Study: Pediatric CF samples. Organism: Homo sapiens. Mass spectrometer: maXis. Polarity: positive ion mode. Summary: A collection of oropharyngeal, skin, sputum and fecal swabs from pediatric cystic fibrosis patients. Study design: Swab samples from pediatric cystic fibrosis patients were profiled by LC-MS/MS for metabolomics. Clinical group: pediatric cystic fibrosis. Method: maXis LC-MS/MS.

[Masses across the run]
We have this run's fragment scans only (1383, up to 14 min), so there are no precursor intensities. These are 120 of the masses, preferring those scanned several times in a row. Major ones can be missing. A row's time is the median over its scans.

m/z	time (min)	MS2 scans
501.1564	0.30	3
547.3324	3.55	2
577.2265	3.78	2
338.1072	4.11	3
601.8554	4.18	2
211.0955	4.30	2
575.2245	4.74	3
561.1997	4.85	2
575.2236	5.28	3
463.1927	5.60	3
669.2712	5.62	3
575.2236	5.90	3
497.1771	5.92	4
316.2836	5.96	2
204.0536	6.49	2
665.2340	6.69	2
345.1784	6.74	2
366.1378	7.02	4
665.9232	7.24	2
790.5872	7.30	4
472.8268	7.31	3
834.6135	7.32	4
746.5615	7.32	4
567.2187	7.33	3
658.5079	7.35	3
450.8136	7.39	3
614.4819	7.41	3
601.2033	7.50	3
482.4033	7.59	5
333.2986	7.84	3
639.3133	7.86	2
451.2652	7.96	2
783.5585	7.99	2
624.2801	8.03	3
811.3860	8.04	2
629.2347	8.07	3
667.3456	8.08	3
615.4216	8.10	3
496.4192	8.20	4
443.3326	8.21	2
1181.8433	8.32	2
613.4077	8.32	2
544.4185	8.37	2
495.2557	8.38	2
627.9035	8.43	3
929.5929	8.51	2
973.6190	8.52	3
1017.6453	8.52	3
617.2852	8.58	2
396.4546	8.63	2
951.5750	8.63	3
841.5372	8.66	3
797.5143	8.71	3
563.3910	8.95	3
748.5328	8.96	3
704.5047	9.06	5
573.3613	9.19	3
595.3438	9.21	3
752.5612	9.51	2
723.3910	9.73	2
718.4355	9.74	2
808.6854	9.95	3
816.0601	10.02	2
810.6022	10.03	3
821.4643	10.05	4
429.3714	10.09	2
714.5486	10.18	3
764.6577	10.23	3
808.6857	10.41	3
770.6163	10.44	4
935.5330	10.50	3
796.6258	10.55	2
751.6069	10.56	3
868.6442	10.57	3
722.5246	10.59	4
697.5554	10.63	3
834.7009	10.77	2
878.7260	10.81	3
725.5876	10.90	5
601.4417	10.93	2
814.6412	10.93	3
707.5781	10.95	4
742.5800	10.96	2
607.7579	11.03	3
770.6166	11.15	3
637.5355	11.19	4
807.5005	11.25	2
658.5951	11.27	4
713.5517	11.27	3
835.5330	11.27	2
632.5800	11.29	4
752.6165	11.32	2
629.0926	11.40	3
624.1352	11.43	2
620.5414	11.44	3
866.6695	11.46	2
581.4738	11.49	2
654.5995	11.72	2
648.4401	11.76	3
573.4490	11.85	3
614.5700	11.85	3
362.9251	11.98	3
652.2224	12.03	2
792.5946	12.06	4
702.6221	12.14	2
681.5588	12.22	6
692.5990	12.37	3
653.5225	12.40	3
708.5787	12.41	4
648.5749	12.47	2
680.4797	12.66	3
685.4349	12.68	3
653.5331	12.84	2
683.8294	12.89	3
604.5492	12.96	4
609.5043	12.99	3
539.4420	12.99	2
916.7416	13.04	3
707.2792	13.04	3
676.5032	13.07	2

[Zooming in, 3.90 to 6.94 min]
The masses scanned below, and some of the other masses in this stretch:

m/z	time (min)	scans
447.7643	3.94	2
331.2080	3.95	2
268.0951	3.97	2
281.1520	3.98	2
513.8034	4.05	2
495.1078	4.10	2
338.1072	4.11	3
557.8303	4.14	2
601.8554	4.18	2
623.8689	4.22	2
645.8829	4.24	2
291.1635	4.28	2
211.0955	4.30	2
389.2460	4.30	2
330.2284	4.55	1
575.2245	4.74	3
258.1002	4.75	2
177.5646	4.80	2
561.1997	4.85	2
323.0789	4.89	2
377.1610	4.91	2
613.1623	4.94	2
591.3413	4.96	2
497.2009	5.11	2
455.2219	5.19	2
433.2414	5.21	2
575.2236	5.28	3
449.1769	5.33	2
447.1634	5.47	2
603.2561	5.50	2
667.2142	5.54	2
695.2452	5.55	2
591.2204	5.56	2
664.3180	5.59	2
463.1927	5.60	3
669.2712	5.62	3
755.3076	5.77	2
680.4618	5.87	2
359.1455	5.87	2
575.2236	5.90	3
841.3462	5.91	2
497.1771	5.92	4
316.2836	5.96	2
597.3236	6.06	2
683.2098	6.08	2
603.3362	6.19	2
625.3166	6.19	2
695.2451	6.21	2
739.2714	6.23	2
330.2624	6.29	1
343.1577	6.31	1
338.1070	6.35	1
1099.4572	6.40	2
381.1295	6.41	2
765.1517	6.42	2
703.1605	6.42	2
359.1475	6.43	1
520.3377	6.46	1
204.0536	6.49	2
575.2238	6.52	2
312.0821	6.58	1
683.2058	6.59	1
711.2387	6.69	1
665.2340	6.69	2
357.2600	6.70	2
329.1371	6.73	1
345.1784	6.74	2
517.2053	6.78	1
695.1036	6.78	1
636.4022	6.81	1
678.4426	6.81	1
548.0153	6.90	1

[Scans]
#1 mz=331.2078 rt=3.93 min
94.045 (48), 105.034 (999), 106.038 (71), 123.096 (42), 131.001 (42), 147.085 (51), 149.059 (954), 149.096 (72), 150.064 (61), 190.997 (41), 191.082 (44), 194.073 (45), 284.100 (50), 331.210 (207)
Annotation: By mass alone: 149.096 C10H13O+.

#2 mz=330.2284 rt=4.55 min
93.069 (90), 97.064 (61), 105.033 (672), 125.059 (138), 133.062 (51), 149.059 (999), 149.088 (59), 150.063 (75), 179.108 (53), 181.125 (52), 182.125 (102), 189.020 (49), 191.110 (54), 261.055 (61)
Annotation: Best ion formula, uncertain: C17H32NO5+. A better scan would help confirm this.
Peak assignments:
- 93.069 C7H9+
- 97.064 C6H9O+
- 105.033 C7H5O+
- 125.059 C7H9O2+
- 149.059 C9H9O2+

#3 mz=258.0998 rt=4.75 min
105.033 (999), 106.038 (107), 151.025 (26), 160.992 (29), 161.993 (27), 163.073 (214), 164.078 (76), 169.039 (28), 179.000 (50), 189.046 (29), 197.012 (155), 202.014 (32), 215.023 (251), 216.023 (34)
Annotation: Reads as calcium adduct ion (CaC10H20NO4+).

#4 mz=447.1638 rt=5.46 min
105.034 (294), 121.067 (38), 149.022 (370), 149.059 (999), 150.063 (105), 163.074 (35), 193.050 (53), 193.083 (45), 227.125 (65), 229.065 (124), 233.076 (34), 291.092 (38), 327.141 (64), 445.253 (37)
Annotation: Composition C23H27O9+; not identified further. This ion alone may not settle the call.
Peak assignments:
- 105.034 C7H5O+
- 149.059 C9H9O2+
- 193.050 C10H9O4+
- 229.065 C17H9O+

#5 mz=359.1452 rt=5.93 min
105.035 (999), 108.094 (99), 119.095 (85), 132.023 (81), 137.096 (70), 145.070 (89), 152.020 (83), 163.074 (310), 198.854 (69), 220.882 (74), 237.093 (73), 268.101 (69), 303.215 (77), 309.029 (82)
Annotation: Best ion formula, uncertain: C18H24NaO6+. A better scan would help confirm this. Some main peaks are unassigned, so the spectrum may be mixed.

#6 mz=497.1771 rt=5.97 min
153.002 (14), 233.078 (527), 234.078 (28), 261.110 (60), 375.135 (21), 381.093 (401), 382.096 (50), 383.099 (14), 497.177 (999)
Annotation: Likely formula C25H30O9 ([M+Na]+, ion C25H30NaO9+).
Peak assignments:
- 233.078 C11H14NaO4+
- 261.110 C13H18NaO4+
- 381.093 C19H18NaO7+ (loss of C6H12O2)
- 497.177 C25H30NaO9+ precursor

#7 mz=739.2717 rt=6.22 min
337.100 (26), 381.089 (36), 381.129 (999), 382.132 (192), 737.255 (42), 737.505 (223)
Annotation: Composition C40H44NaO12+; not identified further.
Peak assignments:
- 381.129 C20H22NaO6+

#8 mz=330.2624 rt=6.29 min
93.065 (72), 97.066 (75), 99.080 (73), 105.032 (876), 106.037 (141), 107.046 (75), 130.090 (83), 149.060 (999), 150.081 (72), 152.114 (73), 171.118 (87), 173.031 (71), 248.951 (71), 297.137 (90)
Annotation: Best ion formula, uncertain: C18H36NO4+.

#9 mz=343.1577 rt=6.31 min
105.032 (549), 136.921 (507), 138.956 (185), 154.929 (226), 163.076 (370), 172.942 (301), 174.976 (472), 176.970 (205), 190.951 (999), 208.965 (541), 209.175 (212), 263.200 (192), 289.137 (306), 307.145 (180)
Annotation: Mass differences fit SO3 to 263.200.

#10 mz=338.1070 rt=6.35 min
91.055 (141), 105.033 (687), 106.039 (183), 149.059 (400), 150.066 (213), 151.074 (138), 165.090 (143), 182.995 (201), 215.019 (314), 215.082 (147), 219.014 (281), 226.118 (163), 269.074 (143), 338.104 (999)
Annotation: By mass alone: 91.055 C7H7+.

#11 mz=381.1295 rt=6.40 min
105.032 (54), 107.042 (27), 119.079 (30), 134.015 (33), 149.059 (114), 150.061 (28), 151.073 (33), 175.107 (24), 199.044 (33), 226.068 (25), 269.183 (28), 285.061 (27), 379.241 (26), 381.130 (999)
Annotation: Composition C20H22NaO6+; not identified further. A better scan would help confirm this.

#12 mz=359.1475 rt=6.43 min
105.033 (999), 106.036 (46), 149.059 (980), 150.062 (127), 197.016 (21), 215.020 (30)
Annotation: [M+H]+ of C20H22O6, probably Triethylene glycol dibenzoate, O=C(OCCOCCOCCOC(=O)c1ccccc1)c1ccccc1.
Peak assignments:
- 105.033 C7H5O+ benzoyl
- 149.059 C9H9O2+ (piece *CCOC(=O)c1ccccc1)
Chance of each structure for C20H22O6 [M+H]+:
- Triethylene glycol dibenzoate, O=C(OCCOCCOCCOC(=O)c1ccccc1)c1ccccc1 88%
- other 12%

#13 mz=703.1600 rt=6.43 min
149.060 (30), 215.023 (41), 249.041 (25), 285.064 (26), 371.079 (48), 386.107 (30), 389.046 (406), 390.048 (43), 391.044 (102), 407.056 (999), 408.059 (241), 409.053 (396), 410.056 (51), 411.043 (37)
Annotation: Candidate ion formulas, none certain: C28H32FN2O18+ 0.90; C28H35N2O17S+ 0.09.

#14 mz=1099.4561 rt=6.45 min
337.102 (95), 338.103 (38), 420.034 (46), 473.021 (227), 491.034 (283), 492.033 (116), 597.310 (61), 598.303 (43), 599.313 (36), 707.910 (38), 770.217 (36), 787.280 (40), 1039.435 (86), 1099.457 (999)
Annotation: Mass differences fit C2H4O2 to 1039.435.

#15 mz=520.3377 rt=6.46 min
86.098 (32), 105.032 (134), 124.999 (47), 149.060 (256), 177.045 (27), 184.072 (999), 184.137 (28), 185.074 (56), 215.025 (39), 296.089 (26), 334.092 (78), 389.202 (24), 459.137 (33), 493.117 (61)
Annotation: Likely formula C26H50NO7P ([M+H]+, ion C26H51NO7P+). Class: Glycerophospholipids. A better scan would help confirm this.
Peak assignments:
- 124.999 C2H6O4P+
- 149.060 C9H9O2+
- 184.072 C5H15NO4P+

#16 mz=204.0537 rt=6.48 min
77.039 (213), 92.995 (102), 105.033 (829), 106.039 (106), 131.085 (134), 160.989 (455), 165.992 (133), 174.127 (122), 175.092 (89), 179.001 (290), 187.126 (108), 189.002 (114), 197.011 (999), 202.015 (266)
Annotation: No confident match or formula.

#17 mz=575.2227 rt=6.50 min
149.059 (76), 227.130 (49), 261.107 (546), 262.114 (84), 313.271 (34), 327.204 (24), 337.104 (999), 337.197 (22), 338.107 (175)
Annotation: Best ion formula, uncertain: C31H36NaO9+.
Peak assignments:
- 149.059 C9H9O2+
- 337.104 C18H18NaO5+

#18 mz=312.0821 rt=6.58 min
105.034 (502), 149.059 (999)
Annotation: Candidate ion formulas, none certain: C10H19NO8P+ 0.14.

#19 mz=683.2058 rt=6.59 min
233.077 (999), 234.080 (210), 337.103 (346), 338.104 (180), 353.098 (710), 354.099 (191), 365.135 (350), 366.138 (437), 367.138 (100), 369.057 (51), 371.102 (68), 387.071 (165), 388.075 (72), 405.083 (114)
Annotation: Candidate ion formulas, none certain: C33H35N2O14+ 0.11.

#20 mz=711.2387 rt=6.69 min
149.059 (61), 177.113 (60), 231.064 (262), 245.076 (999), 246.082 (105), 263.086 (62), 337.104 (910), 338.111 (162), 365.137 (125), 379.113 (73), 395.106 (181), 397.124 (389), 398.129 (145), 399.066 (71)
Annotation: Best ion formula, uncertain: C38H40NaO12+. A better scan would help confirm this.
Peak assignments:
- 149.059 C9H9O2+
- 231.064 C13H11O4+
- 245.076 C12H14NaO4+
- 365.137 C22H21O5+
- 379.113 C20H20NaO6+
- 397.124 C20H22NaO7+
- 399.066 C18H16NaO9+

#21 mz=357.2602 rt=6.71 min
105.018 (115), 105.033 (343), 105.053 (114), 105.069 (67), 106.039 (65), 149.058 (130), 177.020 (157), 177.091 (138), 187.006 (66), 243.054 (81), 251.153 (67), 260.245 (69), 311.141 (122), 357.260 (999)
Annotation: By mass alone: 105.069 C8H9+, 105.018 C3H5O4+.

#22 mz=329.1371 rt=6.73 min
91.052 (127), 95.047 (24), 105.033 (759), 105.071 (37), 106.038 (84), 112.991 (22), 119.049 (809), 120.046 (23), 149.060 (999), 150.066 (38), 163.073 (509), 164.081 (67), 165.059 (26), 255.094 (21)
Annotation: Likely formula C19H20O5 ([M+H]+, ion C19H21O5+). A better scan would help confirm this.
Peak assignments:
- 105.033 C7H5O+
- 119.049 C8H7O+
- 149.060 C9H9O2+ (loss of C10H12O3)

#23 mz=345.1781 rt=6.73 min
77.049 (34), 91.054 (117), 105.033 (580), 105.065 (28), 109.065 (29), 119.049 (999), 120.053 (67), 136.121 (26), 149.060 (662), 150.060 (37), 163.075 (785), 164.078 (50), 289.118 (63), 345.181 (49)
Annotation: Best ion formula, uncertain: C19H25N2O4+.
Peak assignments:
- 91.054 C7H7+
- 105.033 C7H5O+
- 119.049 C8H7O+
- 149.060 C9H9O2+ (loss of C10H16N2O2)
- 163.075 C10H11O2+ (loss of C9H14N2O2)
- 289.118 C15H17N2O4+ (loss of C4H8)

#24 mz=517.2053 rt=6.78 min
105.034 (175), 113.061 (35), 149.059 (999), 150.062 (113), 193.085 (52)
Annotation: Best ion formula, uncertain: C27H33O10+.
Peak assignments:
- 105.034 C7H5O+
- 149.059 C9H9O2+
- 193.085 C11H13O3+

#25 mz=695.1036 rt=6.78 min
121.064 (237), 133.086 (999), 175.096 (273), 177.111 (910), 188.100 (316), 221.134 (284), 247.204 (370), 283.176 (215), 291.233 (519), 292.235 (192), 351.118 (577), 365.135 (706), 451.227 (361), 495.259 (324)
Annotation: By mass alone: 133.086 C6H13O3+.

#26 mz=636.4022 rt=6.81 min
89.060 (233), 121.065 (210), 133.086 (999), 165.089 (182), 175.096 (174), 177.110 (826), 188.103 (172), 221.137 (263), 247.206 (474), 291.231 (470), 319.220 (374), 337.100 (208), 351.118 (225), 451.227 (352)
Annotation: By mass alone: 133.086 C6H13O3+, 121.065 C8H9O+, 89.060 C4H9O2+.

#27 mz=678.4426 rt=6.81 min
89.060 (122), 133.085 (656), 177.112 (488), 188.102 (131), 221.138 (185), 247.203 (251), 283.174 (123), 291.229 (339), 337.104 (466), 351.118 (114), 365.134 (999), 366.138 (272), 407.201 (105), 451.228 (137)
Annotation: Best ion formula, uncertain: C34H64NO12+. This spectrum alone may not be enough to confirm it.

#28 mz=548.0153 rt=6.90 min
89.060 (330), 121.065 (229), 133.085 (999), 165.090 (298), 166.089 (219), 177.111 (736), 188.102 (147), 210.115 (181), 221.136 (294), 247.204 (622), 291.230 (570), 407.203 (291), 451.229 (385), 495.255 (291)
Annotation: By mass alone: 121.065 C8H9O+, 89.060 C4H9O2+.

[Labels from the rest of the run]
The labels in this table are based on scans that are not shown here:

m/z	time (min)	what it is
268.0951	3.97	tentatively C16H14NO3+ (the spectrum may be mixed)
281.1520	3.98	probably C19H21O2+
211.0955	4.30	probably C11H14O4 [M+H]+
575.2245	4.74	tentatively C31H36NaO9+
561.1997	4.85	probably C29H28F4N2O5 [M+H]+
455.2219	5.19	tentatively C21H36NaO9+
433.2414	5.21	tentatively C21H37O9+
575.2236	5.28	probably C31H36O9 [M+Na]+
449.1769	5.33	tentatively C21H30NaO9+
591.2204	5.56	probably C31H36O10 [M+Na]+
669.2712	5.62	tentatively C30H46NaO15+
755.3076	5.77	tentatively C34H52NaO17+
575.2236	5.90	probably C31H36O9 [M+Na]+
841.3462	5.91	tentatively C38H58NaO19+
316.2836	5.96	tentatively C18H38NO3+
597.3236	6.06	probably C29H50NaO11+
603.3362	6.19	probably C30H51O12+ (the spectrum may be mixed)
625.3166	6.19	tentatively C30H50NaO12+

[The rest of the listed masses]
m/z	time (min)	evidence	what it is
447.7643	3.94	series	probably an ethoxylated polymer, in a series 44.026 Da apart in neutral mass
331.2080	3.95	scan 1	unknown
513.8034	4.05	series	probably an ethoxylated polymer, in a series 44.026 Da apart in neutral mass
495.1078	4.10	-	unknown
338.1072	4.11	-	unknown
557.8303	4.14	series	probably an ethoxylated polymer, in a series 44.026 Da apart in neutral mass
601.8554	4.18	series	probably an ethoxylated polymer, in a series 44.026 Da apart in neutral mass
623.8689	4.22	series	probably an ethoxylated polymer, in a series 44.026 Da apart in neutral mass
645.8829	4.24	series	probably an ethoxylated polymer, in a series 44.026 Da apart in neutral mass
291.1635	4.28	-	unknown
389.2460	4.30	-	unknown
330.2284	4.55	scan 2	tentatively C17H32NO5+
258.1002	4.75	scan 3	probably a calcium adduct ion
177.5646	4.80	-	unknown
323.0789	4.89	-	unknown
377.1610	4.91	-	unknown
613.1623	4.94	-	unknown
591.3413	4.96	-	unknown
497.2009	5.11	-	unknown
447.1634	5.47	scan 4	probably C23H27O9+
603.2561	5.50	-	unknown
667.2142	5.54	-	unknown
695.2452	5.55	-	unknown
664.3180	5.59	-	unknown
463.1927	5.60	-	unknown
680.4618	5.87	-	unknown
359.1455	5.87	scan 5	tentatively C18H24NaO6+ (the spectrum may be mixed)
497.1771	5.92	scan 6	probably C25H30O9 [M+Na]+
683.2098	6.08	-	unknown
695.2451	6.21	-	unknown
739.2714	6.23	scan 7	C40H44NaO12+
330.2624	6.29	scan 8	tentatively C18H36NO4+
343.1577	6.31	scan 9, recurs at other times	unknown (perhaps background, or a peak's tail)
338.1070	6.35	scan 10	unknown
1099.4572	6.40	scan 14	unknown
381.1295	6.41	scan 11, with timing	probably [M+Na]+ of the molecule that gives 359.1475 (likely Triethylene glycol dibenzoate), usually a lab contaminant
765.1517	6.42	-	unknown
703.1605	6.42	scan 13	unknown
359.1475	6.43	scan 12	likely Triethylene glycol dibenzoate, C20H22O6 [M+H]+, usually a lab contaminant
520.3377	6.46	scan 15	probably C26H50NO7P [M+H]+
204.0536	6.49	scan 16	unknown
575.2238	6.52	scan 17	tentatively C31H36NaO9+
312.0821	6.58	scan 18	unknown
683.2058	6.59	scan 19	unknown
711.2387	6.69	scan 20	tentatively C38H40NaO12+
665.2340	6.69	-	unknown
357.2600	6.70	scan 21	unknown
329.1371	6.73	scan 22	probably C19H20O5 [M+H]+
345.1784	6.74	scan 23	tentatively C19H25N2O4+
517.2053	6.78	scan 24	tentatively C27H33O10+
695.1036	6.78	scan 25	unknown
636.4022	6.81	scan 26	unknown
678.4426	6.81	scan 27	tentatively C34H64NO12+
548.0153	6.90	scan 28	unknown

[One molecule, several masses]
- At 6.43 min, 2 masses probably come from one molecule, likely Triethylene glycol dibenzoate (C20H22O6), usually a lab contaminant: 359.1475 [M+H]+ and 381.1295 [M+Na]+.